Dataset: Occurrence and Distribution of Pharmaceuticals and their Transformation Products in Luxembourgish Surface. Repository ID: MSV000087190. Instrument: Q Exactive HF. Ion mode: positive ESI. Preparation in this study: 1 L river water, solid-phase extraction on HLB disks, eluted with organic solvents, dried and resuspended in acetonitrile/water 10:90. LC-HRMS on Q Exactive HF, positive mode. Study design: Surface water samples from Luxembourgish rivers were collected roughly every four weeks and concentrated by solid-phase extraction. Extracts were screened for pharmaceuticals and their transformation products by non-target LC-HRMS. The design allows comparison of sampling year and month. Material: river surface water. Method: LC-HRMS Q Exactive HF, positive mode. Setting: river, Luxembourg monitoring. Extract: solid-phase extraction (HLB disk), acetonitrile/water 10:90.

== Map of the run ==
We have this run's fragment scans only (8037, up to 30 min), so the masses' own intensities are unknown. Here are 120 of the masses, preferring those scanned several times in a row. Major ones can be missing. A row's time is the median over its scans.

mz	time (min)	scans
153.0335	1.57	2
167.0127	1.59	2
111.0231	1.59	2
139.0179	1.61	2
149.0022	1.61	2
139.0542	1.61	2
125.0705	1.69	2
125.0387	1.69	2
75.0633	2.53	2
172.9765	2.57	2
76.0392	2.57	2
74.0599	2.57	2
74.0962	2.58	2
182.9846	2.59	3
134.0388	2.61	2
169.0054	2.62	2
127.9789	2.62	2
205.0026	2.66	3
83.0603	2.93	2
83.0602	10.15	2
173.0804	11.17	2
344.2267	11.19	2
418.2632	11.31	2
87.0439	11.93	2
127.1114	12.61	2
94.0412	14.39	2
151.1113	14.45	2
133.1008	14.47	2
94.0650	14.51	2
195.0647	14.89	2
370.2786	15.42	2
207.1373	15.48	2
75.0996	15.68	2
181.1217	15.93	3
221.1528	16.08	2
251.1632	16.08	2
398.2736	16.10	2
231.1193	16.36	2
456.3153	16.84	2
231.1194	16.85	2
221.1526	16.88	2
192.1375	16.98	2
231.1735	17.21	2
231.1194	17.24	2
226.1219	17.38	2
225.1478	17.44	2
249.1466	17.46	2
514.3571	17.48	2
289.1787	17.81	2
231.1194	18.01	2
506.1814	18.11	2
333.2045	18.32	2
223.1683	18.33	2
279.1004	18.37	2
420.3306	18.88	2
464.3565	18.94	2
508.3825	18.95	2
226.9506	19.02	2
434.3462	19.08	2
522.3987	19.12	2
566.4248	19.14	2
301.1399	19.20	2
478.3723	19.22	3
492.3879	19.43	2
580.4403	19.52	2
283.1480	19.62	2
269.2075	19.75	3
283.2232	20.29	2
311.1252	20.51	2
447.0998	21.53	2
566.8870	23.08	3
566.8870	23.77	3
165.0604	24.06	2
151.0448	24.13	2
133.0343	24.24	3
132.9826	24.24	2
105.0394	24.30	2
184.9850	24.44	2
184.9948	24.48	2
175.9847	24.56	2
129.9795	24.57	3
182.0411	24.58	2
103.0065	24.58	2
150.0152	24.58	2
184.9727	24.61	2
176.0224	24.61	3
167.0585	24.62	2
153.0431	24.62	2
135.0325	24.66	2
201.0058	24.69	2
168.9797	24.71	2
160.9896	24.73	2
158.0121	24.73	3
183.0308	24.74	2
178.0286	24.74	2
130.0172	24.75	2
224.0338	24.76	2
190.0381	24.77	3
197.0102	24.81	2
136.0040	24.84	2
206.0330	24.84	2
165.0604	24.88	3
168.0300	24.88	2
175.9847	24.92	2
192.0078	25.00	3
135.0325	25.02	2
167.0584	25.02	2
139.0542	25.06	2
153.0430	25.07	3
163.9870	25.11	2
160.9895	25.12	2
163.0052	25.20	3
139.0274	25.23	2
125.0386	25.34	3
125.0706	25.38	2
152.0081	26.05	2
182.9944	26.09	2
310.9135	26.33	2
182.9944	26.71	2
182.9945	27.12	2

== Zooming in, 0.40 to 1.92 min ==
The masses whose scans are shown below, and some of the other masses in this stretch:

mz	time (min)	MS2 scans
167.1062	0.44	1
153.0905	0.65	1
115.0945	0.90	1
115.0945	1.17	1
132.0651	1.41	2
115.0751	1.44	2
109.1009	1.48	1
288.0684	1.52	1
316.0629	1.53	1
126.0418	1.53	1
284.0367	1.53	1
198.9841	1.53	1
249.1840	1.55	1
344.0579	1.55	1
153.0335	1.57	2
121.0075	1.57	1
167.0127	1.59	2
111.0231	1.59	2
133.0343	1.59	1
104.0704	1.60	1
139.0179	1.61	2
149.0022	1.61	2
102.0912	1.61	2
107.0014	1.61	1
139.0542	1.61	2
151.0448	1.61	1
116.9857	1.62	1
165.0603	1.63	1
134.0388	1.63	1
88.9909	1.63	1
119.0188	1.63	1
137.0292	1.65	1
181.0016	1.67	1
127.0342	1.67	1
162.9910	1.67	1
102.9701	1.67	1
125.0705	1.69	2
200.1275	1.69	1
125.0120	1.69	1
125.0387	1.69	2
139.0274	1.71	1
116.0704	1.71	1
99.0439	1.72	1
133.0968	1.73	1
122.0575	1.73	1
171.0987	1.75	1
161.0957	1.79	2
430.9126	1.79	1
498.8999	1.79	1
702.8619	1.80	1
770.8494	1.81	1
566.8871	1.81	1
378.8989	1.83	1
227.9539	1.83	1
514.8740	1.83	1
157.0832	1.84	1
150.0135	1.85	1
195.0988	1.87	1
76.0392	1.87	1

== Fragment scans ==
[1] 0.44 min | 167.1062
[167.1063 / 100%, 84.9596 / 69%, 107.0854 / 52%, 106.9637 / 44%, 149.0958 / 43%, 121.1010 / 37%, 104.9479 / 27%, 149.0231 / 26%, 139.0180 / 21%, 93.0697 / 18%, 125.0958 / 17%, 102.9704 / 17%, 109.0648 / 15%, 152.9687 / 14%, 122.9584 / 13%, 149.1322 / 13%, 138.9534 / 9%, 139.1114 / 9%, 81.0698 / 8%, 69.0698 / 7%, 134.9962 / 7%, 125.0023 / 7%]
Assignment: The ion is C10H15O2+. This ion alone may not settle the call.

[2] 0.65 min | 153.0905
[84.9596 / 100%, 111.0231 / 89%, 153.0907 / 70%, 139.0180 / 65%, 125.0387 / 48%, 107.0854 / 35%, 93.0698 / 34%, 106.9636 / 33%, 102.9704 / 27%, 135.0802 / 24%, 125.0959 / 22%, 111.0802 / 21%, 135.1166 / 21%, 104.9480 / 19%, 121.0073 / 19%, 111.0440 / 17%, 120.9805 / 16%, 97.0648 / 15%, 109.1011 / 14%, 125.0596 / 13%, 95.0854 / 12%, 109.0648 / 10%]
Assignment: The ion is C9H13O2+. Much of the strong signal is not assigned to this ion.

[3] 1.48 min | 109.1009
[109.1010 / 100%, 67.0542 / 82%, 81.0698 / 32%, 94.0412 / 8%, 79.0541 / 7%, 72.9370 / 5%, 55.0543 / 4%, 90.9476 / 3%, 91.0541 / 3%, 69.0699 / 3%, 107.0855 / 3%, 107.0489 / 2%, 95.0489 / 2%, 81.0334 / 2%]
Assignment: The ion is C8H13+.
Assigned peaks:
m/z 55.0543 C4H7+
m/z 67.0542 C5H7+
m/z 79.0541 C6H7+
m/z 81.0698 C6H9+
m/z 109.1010 C8H13+ (precursor)

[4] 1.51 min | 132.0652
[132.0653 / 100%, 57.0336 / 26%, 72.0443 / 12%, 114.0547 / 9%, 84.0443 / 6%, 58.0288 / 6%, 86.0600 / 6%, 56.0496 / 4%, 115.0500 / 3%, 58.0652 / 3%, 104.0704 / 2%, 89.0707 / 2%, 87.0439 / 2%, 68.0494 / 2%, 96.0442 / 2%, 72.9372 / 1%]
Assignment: C5H10NO3+; most likely C5H9NO3 as [M+H]+. No structure assigned.
Assigned peaks:
m/z 56.0496 C3H6N+
m/z 57.0336 C3H5O+
m/z 58.0288 C2H4NO+
m/z 58.0652 C3H8N+
m/z 68.0494 C4H6N+
m/z 72.0443 C3H6NO+
m/z 84.0443 C4H6NO+
m/z 86.0600 C4H8NO+
m/z 87.0439 C4H7O2+
m/z 96.0442 C5H6NO+
m/z 104.0704 C4H10NO2+
m/z 114.0547 C5H8NO2+
m/z 132.0653 C5H10NO3+ (precursor)
Ranked candidates for C5H9NO3 [M+H]+:
[2-(hydroxymethyl)-4,5-dihydro-1,3-oxazol-4-yl]methanol, OCC1=NC(CO)CO1: 0.06
[4-(hydroxymethyl)-5H-1,3-oxazol-4-yl]methanol, OCC1(CO)COC=N1: 0.06
none of these: 0.88

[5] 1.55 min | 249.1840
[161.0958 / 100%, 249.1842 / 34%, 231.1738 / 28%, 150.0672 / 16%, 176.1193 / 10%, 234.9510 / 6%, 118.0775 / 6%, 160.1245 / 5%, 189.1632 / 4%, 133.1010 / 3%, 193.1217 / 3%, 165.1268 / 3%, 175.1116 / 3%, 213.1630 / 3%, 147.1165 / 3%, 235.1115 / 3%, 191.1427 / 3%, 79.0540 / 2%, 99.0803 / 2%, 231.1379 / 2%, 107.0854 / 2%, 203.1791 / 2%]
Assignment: Tentative composition C16H25O2+.
Assigned peaks:
m/z 150.0672 C9H10O2+•
m/z 161.0958 C11H13O+
m/z 176.1193 C12H16O+•
m/z 189.1632 C14H21+
m/z 231.1738 C16H23O+
m/z 249.1842 C16H25O2+ (precursor)

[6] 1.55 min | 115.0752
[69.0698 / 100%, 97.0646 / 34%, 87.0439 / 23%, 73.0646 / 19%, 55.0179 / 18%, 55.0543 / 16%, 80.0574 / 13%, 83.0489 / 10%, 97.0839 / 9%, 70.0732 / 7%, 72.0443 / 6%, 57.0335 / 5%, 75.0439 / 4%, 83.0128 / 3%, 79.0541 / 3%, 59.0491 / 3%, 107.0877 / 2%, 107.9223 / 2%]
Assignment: C6H11O2+; most likely C6H10O2 as [M+H]+. No structure assigned.
Assigned peaks:
m/z 55.0179 C3H3O+
m/z 55.0543 C4H7+
m/z 57.0335 C3H5O+
m/z 69.0698 C5H9+
m/z 73.0646 C4H9O+
m/z 83.0489 C5H7O+
m/z 87.0439 C4H7O2+
m/z 97.0646 C6H9O+
Ranked candidates for C6H10O2 [M+H]+:
Caprolactone, O=C1CCCCCO1: 0.26
3-hexenoic acid, CCC=CCC(=O)O: 0.09
5-Hexanolide, CC1CCCC(=O)O1: 0.04
4-Methyl-2-pentenoic acid, CC(C)C=CC(=O)O: 0.04
none of these: 0.57

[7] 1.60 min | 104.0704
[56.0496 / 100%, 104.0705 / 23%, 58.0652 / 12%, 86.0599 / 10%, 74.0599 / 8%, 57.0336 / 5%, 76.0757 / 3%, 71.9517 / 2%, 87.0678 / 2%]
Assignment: The ion is C4H10NO2+.
Assigned peaks:
m/z 56.0496 C3H6N+
m/z 57.0336 C3H5O+
m/z 58.0652 C3H8N+
m/z 74.0599 C3H8NO+
m/z 86.0599 C4H8NO+
m/z 104.0705 C4H10NO2+ (precursor)

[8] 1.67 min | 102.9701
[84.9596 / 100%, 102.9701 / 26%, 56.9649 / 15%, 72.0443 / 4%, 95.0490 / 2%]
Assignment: Likely inorganic or metal-containing ion. A better scan would help confirm this.

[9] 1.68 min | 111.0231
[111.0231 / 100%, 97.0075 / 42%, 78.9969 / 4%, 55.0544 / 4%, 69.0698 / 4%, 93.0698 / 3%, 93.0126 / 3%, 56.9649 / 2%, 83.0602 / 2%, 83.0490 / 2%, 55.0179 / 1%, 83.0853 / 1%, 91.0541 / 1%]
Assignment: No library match. No confident formula.

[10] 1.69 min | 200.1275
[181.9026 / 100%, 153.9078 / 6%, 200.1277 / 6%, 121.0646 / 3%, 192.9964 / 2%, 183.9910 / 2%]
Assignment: Tentative composition C10H18NO3+. Much of the strong signal is not assigned to this ion.

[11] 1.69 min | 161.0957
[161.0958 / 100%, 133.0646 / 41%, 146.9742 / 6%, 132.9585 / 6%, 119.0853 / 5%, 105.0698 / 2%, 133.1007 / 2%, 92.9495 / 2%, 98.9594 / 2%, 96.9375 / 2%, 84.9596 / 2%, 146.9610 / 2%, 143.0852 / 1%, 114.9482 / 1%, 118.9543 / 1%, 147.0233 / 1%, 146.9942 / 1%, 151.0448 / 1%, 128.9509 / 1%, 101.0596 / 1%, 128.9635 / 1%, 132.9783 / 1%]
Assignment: The ion is C11H13O+.
Assigned peaks:
m/z 105.0698 C8H9+
m/z 119.0853 C9H11+
m/z 133.0646 C9H9O+
m/z 133.1007 C10H13+
m/z 161.0958 C11H13O+ (precursor)

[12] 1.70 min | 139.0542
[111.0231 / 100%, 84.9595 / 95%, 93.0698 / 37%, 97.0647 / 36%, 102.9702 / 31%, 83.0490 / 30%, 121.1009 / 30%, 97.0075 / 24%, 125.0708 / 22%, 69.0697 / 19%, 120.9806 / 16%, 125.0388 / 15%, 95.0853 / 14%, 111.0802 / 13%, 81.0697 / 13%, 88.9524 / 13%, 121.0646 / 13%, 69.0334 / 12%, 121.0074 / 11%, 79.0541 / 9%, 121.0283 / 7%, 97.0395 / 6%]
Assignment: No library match. No confident formula. Losses from the precursor: C2H4 to 111.0231, C3H6 to 97.0075.

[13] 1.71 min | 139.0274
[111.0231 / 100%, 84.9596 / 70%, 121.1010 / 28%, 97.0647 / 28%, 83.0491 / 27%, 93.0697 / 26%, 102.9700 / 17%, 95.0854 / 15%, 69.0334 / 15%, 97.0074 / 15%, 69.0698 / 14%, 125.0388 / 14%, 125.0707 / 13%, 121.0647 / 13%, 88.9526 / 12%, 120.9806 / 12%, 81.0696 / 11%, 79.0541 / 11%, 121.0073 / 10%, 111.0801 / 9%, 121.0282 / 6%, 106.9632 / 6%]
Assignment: Likely inorganic or metal-containing ion. A better scan would help confirm this.

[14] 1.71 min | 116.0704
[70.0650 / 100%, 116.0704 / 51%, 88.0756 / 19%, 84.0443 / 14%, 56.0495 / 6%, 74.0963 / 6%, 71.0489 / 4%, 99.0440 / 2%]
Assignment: The ion is C5H10NO2+.
Assigned peaks:
m/z 56.0495 C3H6N+
m/z 70.0650 C4H8N+
m/z 84.0443 C4H6NO+
m/z 88.0756 C4H10NO+
m/z 116.0704 C5H10NO2+ (precursor)

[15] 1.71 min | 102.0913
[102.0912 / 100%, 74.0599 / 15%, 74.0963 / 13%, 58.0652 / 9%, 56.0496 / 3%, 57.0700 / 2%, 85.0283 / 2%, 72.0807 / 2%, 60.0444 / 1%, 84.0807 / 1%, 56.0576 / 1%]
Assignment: The ion is C5H12NO+.
Assigned peaks:
m/z 56.0496 C3H6N+
m/z 57.0700 C4H9+
m/z 58.0652 C3H8N+
m/z 60.0444 C2H6NO+
m/z 72.0807 C4H10N+
m/z 74.0599 C3H8NO+
m/z 74.0963 C4H12N+
m/z 84.0807 C5H10N+
m/z 102.0912 C5H12NO+ (precursor)

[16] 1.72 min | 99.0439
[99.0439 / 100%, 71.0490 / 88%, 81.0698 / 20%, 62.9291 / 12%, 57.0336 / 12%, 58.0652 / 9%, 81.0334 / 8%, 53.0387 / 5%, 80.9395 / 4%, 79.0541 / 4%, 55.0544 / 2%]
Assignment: The ion is C5H7O2+.
Assigned peaks:
m/z 53.0387 C4H5+
m/z 57.0336 C3H5O+
m/z 71.0490 C4H7O+
m/z 81.0334 C5H5O+
m/z 99.0439 C5H7O2+ (precursor)

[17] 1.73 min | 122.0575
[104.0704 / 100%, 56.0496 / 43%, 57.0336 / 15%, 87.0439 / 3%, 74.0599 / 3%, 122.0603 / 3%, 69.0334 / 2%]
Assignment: Tentative composition C7H8NO+.

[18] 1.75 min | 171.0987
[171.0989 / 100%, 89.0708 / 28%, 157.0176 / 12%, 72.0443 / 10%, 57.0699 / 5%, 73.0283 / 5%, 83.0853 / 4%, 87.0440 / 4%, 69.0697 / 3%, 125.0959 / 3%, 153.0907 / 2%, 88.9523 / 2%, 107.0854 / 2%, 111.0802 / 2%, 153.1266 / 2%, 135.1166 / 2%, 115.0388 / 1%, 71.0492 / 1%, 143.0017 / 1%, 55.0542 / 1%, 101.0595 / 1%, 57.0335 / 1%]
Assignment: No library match. No confident formula. Small ions: 57.0699 C4H9+.

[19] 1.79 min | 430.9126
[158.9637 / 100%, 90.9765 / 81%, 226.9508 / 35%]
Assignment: Likely salt cluster ion.

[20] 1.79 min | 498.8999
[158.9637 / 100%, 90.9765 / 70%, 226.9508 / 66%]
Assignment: Likely salt cluster ion.

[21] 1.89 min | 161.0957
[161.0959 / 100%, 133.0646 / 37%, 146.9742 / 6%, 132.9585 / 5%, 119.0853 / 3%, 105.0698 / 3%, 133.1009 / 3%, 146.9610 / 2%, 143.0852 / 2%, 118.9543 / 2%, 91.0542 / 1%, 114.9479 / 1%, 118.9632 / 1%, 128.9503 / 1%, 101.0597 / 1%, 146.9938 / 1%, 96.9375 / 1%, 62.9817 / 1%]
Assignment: The ion is C11H13O+.
Assigned peaks:
m/z 105.0698 C8H9+
m/z 119.0853 C9H11+
m/z 133.0646 C9H9O+
m/z 133.1009 C10H13+
m/z 143.0852 C11H11+
m/z 161.0959 C11H13O+ (precursor)

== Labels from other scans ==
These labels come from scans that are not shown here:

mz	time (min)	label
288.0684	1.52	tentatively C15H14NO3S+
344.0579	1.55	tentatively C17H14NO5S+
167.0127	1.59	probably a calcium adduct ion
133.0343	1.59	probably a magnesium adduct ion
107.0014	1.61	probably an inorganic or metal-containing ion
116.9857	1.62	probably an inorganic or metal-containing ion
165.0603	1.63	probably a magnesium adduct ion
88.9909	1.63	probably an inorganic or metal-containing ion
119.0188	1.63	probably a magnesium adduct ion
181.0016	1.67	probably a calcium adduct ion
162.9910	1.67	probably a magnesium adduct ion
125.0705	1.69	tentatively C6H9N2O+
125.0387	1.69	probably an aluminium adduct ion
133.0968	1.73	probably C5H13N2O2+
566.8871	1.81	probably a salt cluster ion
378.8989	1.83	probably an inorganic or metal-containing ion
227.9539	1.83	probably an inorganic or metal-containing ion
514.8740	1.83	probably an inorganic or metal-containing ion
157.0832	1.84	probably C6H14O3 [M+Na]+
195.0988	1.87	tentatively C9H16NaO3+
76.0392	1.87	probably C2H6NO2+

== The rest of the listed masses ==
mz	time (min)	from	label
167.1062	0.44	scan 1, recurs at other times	probably C10H15O2+ (perhaps background, or a peak's tail)
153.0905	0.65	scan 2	probably C9H13O2+ (the spectrum may be mixed)
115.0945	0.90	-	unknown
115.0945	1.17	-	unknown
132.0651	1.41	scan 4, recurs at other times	probably C5H9NO3 [M+H]+ (perhaps background, or a peak's tail)
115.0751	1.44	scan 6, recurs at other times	probably C6H10O2 [M+H]+ (perhaps background, or a peak's tail)
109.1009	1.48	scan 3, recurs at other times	C8H13+ (perhaps background, or a peak's tail)
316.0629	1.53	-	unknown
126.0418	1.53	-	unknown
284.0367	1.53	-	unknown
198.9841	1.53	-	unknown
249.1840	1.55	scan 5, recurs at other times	tentatively C16H25O2+ (perhaps background, or a peak's tail)
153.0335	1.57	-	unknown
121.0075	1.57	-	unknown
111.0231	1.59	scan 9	unknown
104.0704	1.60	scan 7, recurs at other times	C4H10NO2+ (perhaps background, or a peak's tail)
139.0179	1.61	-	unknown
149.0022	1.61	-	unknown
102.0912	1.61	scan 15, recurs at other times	C5H12NO+ (perhaps background, or a peak's tail)
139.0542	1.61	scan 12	unknown
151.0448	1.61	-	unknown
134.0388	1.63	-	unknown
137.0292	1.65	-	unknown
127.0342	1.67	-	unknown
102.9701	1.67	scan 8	probably an inorganic or metal-containing ion
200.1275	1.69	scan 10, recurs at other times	tentatively C10H18NO3+ (the spectrum may be mixed) (perhaps background, or a peak's tail)
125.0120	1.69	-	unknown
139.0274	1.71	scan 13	probably an inorganic or metal-containing ion
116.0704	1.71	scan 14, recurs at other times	C5H10NO2+ (perhaps background, or a peak's tail)
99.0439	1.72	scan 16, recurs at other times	C5H7O2+ (perhaps background, or a peak's tail)
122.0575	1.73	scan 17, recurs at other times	tentatively C7H8NO+ (perhaps background, or a peak's tail)
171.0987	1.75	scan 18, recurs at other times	unknown (perhaps background, or a peak's tail)
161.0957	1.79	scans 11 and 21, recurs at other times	C11H13O+ (perhaps background, or a peak's tail)
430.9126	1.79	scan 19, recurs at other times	probably a salt cluster ion (perhaps background, or a peak's tail)
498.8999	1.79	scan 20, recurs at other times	probably a salt cluster ion (perhaps background, or a peak's tail)
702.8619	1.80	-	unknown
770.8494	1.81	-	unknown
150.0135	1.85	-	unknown